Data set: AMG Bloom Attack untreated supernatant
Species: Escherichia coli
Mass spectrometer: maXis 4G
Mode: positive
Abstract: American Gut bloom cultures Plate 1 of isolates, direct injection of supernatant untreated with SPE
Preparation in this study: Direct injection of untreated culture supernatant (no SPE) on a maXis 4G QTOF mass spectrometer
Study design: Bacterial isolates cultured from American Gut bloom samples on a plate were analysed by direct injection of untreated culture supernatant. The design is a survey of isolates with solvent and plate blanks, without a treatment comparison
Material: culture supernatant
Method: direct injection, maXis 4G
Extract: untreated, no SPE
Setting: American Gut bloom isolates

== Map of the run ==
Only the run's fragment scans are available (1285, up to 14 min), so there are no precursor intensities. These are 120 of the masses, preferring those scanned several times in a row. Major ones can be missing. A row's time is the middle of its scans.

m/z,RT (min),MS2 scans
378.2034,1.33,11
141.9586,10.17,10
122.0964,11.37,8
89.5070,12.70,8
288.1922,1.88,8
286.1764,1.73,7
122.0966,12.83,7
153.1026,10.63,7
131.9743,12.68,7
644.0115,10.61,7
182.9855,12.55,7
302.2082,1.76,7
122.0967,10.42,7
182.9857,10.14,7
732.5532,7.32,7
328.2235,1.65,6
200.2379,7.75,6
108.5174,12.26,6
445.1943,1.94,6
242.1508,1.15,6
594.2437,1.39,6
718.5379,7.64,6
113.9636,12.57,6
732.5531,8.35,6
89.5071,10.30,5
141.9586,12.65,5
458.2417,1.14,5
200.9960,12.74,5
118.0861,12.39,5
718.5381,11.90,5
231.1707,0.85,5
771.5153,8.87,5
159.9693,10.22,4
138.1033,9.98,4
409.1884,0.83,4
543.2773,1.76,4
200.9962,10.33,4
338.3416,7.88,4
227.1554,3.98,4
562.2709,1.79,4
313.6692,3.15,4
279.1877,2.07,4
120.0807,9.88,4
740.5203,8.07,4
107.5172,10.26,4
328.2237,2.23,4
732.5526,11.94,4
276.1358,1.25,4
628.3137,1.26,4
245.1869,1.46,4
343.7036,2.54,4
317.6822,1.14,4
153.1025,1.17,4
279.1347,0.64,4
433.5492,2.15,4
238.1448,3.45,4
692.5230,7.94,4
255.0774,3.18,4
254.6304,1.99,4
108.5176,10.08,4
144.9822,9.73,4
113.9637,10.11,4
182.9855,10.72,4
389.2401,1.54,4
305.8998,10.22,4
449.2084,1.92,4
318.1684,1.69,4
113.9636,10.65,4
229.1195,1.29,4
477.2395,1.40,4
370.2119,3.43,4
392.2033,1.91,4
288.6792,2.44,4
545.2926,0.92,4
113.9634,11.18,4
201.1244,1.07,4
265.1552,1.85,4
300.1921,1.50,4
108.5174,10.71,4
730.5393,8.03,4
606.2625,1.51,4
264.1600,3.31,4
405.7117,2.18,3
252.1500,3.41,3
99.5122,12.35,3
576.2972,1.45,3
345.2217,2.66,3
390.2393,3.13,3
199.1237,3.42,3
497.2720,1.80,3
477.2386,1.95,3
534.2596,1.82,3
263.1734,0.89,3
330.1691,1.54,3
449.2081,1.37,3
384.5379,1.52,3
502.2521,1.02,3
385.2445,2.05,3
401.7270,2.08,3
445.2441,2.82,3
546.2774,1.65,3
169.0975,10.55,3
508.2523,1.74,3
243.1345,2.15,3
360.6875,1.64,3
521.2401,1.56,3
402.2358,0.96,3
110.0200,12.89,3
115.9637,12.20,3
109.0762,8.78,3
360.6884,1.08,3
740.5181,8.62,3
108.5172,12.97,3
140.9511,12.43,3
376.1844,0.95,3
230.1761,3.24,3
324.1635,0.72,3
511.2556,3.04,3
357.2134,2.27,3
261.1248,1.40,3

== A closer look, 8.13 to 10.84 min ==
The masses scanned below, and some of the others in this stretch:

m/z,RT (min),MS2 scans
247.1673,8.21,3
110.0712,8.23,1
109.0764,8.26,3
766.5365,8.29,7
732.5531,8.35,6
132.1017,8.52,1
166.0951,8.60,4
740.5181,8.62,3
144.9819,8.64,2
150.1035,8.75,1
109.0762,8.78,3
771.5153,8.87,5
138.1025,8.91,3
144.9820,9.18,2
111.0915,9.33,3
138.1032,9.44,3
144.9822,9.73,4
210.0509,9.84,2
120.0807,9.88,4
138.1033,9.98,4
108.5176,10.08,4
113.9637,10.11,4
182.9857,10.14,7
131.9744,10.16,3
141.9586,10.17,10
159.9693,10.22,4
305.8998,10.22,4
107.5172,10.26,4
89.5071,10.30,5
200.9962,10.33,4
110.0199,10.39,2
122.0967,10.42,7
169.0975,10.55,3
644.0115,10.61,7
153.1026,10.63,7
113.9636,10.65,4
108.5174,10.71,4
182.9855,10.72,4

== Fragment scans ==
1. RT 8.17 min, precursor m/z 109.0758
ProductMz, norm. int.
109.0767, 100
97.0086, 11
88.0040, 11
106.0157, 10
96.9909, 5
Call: Ion formula probably C6H9N2+. A better scan would help confirm this.

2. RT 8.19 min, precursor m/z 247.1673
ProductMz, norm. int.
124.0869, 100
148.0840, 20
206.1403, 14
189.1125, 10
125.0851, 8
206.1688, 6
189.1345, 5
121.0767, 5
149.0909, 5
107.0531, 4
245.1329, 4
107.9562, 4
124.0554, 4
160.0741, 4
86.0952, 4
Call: Composition C12H19N6+; not identified further. A better scan would help confirm this.
Fragment ions: 121.0767 C7H9N2+ (C5H10N4 lost) | 124.0869 C6H10N3+ (C6H9N3 lost) | 189.1125 C10H13N4+ (C2H6N2 lost) | 206.1403 C10H16N5+ (C2H3N lost)

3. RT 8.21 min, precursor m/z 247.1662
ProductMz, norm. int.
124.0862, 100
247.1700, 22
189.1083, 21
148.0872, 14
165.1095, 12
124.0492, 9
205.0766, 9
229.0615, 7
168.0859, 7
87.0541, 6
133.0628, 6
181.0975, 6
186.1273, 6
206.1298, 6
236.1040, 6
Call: Composition C12H19N6+; not identified further. A better scan would help confirm this.
Fragment ions: 124.0862 C6H10N3+ (C6H9N3 lost) | 148.0872 C8H10N3+ (C4H9N3 lost)

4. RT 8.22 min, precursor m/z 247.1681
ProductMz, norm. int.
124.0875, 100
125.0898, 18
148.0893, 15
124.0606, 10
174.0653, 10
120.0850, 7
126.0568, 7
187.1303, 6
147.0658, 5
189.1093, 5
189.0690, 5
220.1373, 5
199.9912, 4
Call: Composition C12H19N6+; not identified further. A better scan would help confirm this.
Fragment ions: 124.0875 C6H10N3+ (C6H9N3 lost) | 147.0658 C7H7N4+ (C5H12N2 lost)

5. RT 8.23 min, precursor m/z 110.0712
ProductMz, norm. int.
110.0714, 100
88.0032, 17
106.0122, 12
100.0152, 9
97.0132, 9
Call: Ion C5H8N3+, likely [M+H]+ of C5H7N3; structure open.

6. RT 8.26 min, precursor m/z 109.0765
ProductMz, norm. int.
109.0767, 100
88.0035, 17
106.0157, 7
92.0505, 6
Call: Ion C6H9N2+, likely [M+H]+ of C6H8N2; structure open.

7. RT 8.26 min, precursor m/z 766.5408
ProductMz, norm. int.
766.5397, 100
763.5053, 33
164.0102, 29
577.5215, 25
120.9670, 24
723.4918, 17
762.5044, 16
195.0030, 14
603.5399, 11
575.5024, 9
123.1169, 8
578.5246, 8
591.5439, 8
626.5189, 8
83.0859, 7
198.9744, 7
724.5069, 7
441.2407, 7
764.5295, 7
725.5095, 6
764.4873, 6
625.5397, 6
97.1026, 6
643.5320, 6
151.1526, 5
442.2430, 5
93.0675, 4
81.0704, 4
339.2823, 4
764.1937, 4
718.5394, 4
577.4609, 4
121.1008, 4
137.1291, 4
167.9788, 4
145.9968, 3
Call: Ion formula probably C41H78NNaO8P+. Class: Glycerophospholipids.
Fragment ions: 81.0704 C6H9+ | 83.0859 C6H11+ | 121.1008 C9H13+ | 123.1169 C9H15+ | 195.0030 C3H9NaO6P+ | 577.5215 C37H69O4+ (C4H9NNaO4P lost) | 626.5189 C40H68NO4+ | 723.4918 C39H73NaO8P+ (C2H5N lost) | 766.5397 C41H78NNaO8P+ precursor

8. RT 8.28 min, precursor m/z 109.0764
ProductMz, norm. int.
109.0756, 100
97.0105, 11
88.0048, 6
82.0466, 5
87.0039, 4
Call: Ion formula probably C6H9N2+.

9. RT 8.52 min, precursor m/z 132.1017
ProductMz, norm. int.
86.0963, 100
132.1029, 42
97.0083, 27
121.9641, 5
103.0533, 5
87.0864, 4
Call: Ion C6H14NO2+, likely [M+H]+ of C6H13NO2; structure open. Class: Carboxylic acids and derivatives. A better scan would help confirm this.
Fragment ions: 86.0963 C5H12N+ (CH2O2 lost) | 132.1029 C6H14NO2+ precursor
Candidates for C6H13NO2 [M+H]+, with the chance of each: Leucine, CC(C)CC(N)C(=O)O (0.33) | none of these (0.67)

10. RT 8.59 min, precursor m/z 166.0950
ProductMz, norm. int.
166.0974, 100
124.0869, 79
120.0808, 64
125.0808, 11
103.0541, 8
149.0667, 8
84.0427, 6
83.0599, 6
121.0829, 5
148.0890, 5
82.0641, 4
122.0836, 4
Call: Small ions: 83.0599 C4H7N2+. No confident formula. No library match.

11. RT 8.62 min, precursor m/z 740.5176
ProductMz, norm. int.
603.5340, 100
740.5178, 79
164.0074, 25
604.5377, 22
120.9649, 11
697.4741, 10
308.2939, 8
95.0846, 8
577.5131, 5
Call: A weak lead: PE 34:1, C39H76NO8P, [M+Na]+. A better scan would help confirm this.
Fragment ions: 95.0846 C7H11+ | 164.0074 C2H8NNaO4P+ | 603.5340 C37H72NaO4+ (C2H4NO4P lost) | 697.4741 C37H71NaO8P+ (C2H5N lost) | 740.5178 C39H76NNaO8P+ precursor

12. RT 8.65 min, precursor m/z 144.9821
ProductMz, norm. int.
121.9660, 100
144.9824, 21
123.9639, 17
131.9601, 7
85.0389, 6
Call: Likely inorganic or metal-containing ion.

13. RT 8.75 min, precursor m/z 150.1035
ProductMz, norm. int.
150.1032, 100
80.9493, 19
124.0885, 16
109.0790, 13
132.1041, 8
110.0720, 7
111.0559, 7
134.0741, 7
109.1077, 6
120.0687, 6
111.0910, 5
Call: Ion formula probably C8H12N3+. A better scan would help confirm this.

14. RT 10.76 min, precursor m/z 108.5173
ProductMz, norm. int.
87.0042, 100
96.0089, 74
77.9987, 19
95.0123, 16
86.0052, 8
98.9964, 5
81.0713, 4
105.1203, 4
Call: No confident formula. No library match.

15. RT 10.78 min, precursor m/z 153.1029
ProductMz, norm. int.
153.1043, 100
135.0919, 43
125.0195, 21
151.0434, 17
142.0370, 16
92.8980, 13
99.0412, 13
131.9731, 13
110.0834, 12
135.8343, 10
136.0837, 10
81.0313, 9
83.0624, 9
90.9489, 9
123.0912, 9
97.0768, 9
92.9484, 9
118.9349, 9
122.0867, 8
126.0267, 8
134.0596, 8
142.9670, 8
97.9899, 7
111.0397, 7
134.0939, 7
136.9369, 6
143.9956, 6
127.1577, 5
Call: Neutral losses: H2O to 135.0919, CH2O to 123.0912. Small ions: 135.0919 C8H11N2+, 123.0912 C7H11N2+, 97.0768 C5H9N2+. No confident formula. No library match.

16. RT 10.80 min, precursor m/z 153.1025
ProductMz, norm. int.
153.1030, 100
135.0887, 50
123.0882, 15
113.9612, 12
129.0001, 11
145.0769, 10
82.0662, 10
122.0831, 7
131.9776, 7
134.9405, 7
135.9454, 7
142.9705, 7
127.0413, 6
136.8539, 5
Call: Ion C8H13N2O+, likely [M+H]+ of C8H12N2O; structure open.

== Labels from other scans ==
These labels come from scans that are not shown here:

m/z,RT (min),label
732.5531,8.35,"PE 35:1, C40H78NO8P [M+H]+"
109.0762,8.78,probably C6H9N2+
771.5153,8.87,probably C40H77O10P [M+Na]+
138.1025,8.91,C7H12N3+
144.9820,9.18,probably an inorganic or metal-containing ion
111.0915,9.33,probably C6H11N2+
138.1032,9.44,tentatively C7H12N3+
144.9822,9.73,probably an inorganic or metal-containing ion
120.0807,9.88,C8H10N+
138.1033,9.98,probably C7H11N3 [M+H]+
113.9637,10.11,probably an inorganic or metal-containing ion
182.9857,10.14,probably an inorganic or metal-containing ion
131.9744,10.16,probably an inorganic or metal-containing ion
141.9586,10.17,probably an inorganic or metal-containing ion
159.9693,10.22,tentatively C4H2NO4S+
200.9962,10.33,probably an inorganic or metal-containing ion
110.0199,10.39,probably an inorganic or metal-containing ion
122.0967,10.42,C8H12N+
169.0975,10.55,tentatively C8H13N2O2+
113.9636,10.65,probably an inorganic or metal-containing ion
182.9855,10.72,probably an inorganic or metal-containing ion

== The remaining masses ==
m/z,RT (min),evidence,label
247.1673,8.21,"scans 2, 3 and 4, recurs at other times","probably C12H19N6+ (perhaps background, or a peak's tail)"
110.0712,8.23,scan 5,probably C5H7N3 [M+H]+
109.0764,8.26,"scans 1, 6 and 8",probably C6H8N2 [M+H]+
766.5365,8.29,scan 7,tentatively C41H78NNaO8P+
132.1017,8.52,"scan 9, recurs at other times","probably C6H13NO2 [M+H]+ (perhaps background, or a peak's tail)"
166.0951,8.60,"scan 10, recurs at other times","unknown (perhaps background, or a peak's tail)"
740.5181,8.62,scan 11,"tentatively PE 34:1, C39H76NO8P [M+Na]+"
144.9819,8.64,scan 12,probably an inorganic or metal-containing ion
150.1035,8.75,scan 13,tentatively C8H12N3+
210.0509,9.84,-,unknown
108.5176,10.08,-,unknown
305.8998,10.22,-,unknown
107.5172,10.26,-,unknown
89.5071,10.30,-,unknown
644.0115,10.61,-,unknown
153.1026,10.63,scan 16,probably C8H12N2O [M+H]+
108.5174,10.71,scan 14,unknown